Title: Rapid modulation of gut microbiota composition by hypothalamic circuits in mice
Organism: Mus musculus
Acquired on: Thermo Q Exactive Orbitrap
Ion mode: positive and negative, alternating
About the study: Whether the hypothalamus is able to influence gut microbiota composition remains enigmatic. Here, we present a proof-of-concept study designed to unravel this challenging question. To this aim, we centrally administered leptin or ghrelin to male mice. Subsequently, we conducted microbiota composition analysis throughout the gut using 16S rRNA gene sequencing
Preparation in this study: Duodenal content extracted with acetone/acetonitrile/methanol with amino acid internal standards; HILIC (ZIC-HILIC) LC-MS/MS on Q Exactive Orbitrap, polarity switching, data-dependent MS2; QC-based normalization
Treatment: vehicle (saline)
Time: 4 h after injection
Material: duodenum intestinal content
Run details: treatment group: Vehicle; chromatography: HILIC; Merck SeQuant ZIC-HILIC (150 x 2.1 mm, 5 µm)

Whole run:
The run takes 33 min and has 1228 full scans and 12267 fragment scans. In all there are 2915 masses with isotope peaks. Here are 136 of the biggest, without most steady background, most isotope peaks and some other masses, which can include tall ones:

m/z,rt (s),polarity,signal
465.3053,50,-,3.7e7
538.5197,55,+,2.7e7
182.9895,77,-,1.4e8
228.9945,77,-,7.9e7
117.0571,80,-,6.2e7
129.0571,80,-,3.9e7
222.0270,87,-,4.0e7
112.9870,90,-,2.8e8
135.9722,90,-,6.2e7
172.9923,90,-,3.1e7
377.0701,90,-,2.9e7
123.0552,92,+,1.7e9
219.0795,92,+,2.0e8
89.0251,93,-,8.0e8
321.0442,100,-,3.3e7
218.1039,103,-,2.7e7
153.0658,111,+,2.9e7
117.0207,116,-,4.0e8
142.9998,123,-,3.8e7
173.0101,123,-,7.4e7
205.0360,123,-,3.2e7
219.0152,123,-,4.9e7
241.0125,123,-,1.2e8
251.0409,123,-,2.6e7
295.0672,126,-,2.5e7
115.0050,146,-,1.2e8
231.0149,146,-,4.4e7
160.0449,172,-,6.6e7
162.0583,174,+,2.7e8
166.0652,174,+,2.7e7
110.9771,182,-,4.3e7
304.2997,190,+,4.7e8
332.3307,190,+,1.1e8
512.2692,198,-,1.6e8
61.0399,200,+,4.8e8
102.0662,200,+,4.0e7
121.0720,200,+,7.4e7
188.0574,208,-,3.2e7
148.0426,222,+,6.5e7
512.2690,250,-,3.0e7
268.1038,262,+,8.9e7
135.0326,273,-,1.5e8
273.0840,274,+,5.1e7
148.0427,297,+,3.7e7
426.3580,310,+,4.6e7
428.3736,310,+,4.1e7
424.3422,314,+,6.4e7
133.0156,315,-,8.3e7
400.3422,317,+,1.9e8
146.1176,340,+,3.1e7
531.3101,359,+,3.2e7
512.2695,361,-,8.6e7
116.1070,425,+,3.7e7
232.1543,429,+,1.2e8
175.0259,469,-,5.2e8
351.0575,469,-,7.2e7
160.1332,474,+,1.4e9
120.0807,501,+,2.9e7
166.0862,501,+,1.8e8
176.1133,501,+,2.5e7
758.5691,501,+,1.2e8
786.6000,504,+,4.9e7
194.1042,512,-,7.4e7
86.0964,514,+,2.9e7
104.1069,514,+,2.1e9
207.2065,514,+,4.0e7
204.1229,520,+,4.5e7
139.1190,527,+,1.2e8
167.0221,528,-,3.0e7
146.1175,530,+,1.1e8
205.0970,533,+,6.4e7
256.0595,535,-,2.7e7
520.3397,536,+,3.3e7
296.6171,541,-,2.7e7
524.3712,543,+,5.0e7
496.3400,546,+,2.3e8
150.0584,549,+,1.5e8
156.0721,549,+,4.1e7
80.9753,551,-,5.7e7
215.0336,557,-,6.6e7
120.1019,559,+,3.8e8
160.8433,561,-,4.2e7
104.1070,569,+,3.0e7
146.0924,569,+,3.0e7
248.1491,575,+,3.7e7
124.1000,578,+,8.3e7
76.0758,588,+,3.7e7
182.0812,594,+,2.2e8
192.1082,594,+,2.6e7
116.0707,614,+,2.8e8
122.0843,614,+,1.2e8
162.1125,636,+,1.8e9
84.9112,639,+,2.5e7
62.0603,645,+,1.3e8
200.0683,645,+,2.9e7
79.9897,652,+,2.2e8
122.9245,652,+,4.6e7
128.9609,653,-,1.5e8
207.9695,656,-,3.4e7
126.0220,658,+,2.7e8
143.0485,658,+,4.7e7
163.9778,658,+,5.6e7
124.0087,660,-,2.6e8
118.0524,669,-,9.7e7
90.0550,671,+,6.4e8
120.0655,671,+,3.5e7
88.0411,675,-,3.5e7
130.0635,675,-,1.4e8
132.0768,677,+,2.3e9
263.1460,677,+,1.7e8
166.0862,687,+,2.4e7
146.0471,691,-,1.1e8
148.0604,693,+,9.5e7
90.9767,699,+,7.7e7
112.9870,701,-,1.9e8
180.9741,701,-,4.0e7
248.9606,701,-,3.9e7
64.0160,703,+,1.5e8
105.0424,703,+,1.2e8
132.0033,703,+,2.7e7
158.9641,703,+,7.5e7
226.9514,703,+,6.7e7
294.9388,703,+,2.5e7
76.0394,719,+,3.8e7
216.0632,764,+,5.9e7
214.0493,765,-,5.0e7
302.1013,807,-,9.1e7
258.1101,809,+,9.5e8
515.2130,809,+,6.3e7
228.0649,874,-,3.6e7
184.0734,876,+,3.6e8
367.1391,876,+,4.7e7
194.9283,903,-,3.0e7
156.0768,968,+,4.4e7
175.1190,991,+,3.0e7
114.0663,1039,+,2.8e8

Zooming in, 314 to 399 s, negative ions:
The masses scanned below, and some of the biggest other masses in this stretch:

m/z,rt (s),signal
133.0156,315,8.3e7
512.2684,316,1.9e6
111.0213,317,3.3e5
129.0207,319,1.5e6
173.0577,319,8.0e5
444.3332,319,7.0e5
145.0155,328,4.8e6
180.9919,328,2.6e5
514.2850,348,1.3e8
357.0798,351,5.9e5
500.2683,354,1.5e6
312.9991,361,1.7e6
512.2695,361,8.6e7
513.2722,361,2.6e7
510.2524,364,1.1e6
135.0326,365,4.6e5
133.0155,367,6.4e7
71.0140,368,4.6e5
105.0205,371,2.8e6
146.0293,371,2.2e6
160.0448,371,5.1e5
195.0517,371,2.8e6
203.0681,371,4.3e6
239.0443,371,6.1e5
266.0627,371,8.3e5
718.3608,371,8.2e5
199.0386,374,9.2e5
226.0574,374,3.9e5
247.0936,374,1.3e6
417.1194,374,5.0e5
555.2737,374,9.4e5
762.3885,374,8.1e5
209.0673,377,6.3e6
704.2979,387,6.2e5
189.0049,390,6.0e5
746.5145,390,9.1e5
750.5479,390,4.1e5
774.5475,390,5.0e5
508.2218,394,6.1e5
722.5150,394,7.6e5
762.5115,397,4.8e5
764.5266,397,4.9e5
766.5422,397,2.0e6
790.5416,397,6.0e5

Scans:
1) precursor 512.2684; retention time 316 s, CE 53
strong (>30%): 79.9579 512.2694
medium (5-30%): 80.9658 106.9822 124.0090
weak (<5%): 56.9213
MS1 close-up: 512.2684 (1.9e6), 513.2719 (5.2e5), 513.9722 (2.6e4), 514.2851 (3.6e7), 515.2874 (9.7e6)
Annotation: Likely formula C26H43NO7S ([M-H]-, ion C26H42NO7S-). (p = 0.99). Class: Steroids and steroid derivatives.
Ranked candidates for C26H43NO7S [M-H]-: 0.09 CC(C=CC(=O)NCCS(=O)(=O)O)C1CCC2C3C(O)C(O)C4CC(O)CCC4(C)C3CCC12C; 0.04 CC(CCC(=O)NCCS(=O)(=O)O)C1CCC2C3C(O)C=C4CC(O)CCC4(C)C3CC(O)C12C (in silico); 0.87 other
Annotated peaks: 80.9658 HO3S-; 512.2694 C26H42NO7S- precursor

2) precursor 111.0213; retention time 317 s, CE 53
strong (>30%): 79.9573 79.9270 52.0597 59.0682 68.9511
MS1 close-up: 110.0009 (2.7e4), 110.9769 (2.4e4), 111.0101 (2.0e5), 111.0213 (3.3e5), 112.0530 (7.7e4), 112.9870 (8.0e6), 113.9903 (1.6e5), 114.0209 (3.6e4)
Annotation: Likely inorganic or metal-containing ion. (p = 0.65)

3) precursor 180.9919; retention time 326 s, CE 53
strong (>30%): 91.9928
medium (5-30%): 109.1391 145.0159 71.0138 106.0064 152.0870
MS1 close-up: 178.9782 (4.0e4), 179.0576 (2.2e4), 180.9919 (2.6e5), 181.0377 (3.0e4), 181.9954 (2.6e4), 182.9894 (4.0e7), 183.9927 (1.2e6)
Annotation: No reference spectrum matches. No formula scored well. Precursor loses HCl to 145.0159. Small ions: 71.0138 C3H3O2-.

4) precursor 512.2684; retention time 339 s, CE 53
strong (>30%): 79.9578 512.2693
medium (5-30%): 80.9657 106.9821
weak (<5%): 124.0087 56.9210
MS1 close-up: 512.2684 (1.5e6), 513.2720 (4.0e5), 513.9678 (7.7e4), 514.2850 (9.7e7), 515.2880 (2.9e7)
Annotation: Likely formula C26H43NO7S ([M-H]-, ion C26H42NO7S-). (p = 0.99). Class: Steroids and steroid derivatives.
Ranked candidates for C26H43NO7S [M-H]-: 0.09 CC(C=CC(=O)NCCS(=O)(=O)O)C1CCC2C3C(O)C(O)C4CC(O)CCC4(C)C3CCC12C; 0.04 CC(CCC(=O)NCCS(=O)(=O)O)C1CCC2C3C(O)C=C4CC(O)CCC4(C)C3CC(O)C12C (in silico); 0.87 other
Annotated peaks: 80.9657 HO3S-; 512.2693 C26H42NO7S- precursor

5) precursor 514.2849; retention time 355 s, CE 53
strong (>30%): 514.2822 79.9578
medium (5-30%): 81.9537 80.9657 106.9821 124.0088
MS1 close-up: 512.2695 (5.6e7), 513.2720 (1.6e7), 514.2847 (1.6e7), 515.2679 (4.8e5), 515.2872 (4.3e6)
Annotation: [M-H]- of Taurocholic acid (C26H45NO7S); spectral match. C1C(O)C2C(CC(O)C3(C)C(C(C)CCC(=O)NCCS(=O)(=O)O)CCC23)C2(C)CCC(O)CC12. Belongs to Steroids and steroid derivatives.
Annotated peaks: 80.9657 HO3S-; 514.2822 C26H44NO7S- precursor

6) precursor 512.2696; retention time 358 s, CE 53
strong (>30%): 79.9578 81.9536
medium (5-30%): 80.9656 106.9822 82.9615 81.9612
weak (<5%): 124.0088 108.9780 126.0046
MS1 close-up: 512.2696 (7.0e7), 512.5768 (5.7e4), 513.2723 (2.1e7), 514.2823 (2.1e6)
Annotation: Likely formula C26H43NO7S ([M-H]-, ion C26H42NO7S-). (p = 0.92). Class: Steroids and steroid derivatives.
Ranked candidates for C26H43NO7S [M-H]-: 0.15 CC(C=CC(=O)NCCS(=O)(=O)O)C1CCC2C3C(O)C(O)C4CC(O)CCC4(C)C3CCC12C; 0.03 CC(CCC(=O)NCCS(=O)(=O)O)C1CCC2C3C(O)C=C4CC(O)CCC4(C)C3CC(O)C12C (in silico); 0.82 other
Annotated peaks: 80.9656 HO3S-

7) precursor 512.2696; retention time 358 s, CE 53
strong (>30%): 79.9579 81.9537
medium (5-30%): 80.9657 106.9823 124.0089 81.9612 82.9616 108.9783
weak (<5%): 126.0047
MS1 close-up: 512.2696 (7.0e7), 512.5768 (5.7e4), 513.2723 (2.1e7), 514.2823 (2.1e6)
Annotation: Likely formula C26H43NO7S ([M-H]-, ion C26H42NO7S-). (p = 0.92). Class: Steroids and steroid derivatives.
Ranked candidates for C26H43NO7S [M-H]-: 0.15 CC(C=CC(=O)NCCS(=O)(=O)O)C1CCC2C3C(O)C(O)C4CC(O)CCC4(C)C3CCC12C; 0.03 CC(CCC(=O)NCCS(=O)(=O)O)C1CCC2C3C(O)C=C4CC(O)CCC4(C)C3CC(O)C12C (in silico); 0.82 other
Annotated peaks: 80.9657 HO3S-; 126.0047 CH4NO6-

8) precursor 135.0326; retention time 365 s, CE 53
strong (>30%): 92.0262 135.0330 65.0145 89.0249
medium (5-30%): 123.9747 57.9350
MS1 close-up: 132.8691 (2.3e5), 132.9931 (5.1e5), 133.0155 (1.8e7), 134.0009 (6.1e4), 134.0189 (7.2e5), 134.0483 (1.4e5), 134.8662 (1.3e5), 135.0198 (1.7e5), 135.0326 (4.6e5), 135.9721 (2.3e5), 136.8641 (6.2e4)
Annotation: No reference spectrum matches. No formula scored well. Precursor loses HNCO to 92.0262.

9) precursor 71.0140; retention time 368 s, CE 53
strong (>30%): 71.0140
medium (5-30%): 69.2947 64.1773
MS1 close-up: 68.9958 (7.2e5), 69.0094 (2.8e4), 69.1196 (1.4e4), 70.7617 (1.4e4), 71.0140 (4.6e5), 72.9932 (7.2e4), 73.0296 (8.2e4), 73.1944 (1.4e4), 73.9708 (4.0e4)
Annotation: Tentative composition C3H3O2-. May be an in-source fragment.

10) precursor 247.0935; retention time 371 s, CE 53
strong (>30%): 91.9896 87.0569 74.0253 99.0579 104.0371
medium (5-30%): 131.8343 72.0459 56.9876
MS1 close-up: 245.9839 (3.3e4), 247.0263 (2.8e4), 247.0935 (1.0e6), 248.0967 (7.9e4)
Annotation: Likely formula C9H16N2O6 ([M-H]-, ion C9H15N2O6-). (p = 0.96). Class: Carboxylic acids and derivatives.
Ranked candidates for C9H16N2O6 [M-H]-: 0.10 CC(=O)NC(C(=O)NC(CO)C(=O)O)C(C)O (in silico); 0.03 CC(O)CC(=O)NCC(=O)NC(CO)C(=O)O (in silico); 0.87 other
Annotated peaks: 72.0459 C3H6NO- (C6H9NO5 lost); 74.0253 C2H4NO2- (C7H11NO4 lost); 87.0569 C3H7N2O- (C6H8O5 lost)

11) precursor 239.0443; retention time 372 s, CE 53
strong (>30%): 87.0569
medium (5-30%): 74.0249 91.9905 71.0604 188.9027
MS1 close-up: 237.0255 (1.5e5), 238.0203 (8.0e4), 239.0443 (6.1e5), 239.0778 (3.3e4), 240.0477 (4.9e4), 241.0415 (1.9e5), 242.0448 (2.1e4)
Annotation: Tentative composition C7H12ClN2O5-. Another ion of the same compound would help confirm this. (p = 0.60).
Annotated peaks: 74.0249 C2H4NO2- (C5H8ClNO3 lost); 87.0569 C3H7N2O- (C4H5ClO4 lost); 91.9905 C2H3ClNO- (C5H9NO4 lost)

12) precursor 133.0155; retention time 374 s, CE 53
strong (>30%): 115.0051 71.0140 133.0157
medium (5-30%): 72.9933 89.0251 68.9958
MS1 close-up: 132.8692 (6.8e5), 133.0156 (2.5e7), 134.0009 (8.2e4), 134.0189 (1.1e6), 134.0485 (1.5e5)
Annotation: Tentative composition C5HN4O-. A better scan would help confirm this.

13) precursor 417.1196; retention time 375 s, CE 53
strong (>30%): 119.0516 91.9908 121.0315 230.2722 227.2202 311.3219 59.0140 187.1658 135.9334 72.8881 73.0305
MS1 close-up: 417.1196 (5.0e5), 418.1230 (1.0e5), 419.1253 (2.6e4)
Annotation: Composition C21H21O9-; not identified further. A better scan would help confirm this. Some main peaks are unassigned, so the spectrum may be mixed.

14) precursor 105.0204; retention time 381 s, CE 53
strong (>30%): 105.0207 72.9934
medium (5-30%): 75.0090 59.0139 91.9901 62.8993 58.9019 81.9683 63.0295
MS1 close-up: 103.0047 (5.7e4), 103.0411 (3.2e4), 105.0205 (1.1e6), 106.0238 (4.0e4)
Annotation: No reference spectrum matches. No formula scored well. Precursor loses CH2O to 75.0090, CH4O to 72.9934, CH2O2 to 59.0139. Small ions: 75.0090 C2H3O3-, 72.9934 C2HO3-, 59.0139 C2H3O2-.

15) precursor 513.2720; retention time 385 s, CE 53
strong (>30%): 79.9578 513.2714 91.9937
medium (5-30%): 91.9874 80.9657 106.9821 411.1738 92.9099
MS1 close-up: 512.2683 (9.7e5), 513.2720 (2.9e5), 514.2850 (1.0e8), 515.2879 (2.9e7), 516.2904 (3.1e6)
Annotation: Likely formula C26H43NO7S ([M-H]-, ion C26H42NO7S-). (p = 0.85) Class: Steroids and steroid derivatives. What was isolated is the M+1 isotope of that ion.

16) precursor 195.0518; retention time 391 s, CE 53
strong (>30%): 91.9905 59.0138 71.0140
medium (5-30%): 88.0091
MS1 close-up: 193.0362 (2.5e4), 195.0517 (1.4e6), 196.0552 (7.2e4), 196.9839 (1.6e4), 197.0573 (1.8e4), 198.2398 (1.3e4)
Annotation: Tentative composition C6H11O7-. A better scan would help confirm this. (p = 0.77).
Annotated peaks: 59.0138 C2H3O2- (C4H8O5 lost); 71.0140 C3H3O2- (C3H8O5 lost)

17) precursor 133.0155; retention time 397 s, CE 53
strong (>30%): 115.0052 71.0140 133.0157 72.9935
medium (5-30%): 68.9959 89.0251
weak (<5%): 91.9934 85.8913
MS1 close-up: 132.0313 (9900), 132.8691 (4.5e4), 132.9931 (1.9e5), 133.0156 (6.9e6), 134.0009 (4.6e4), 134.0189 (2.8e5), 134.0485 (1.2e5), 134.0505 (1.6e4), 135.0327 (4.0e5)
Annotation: Tentative composition C5HN4O-. A better scan would help confirm this.

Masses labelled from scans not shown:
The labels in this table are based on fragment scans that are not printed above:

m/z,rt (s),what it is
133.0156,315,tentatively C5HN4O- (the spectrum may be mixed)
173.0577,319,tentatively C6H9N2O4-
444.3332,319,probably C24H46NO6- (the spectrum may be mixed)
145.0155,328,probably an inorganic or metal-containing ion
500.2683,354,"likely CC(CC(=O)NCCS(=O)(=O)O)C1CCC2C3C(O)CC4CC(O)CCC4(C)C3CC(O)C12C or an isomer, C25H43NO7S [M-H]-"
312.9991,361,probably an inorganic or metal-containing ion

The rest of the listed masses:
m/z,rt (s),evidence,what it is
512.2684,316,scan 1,probably C26H43NO7S [M-H]-
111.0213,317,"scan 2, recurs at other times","probably an inorganic or metal-containing ion (perhaps background, or a peak's tail)"
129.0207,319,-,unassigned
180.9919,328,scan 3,unassigned
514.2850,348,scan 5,"putatively Taurocholic acid, C26H45NO7S [M-H]-"
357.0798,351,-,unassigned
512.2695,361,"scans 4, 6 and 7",probably C26H43NO7S [M-H]-
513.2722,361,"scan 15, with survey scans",probably an isotope peak of 512.2695
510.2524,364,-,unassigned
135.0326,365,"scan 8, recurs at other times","unassigned (perhaps background, or a peak's tail)"
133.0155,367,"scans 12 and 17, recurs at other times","tentatively C5HN4O- (perhaps background, or a peak's tail)"
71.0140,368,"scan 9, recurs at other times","tentatively C3H3O2- (perhaps background, or a peak's tail)"
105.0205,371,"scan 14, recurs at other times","unassigned (perhaps background, or a peak's tail)"
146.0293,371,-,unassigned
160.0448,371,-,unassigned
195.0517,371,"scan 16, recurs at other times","tentatively C6H11O7- (perhaps background, or a peak's tail)"
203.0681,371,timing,probably [M-H]- of the molecule that gives 239.0443 (tentatively C7H12N2O5)
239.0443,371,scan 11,"tentatively C7H12ClN2O5-, which with 203.0681 and 266.0627 fits [M+Cl]- of C7H12N2O5"
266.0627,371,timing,probably [M+NO3]- of the molecule that gives 239.0443 (tentatively C7H12N2O5)
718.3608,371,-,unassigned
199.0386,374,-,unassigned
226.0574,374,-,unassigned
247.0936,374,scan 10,probably C9H16N2O6 [M-H]-
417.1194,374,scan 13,probably C21H21O9- (the spectrum may be mixed)
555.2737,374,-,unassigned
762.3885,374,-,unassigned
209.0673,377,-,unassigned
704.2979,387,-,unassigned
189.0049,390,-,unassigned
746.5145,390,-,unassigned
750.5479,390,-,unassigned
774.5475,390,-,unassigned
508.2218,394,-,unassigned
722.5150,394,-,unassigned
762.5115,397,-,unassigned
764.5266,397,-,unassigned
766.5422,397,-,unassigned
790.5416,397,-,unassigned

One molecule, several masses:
- At 371 s, 3 masses probably come from one molecule, C7H12N2O5: 239.0443 [M+Cl]-, 203.0681 [M-H]- and 266.0627 [M+NO3]-.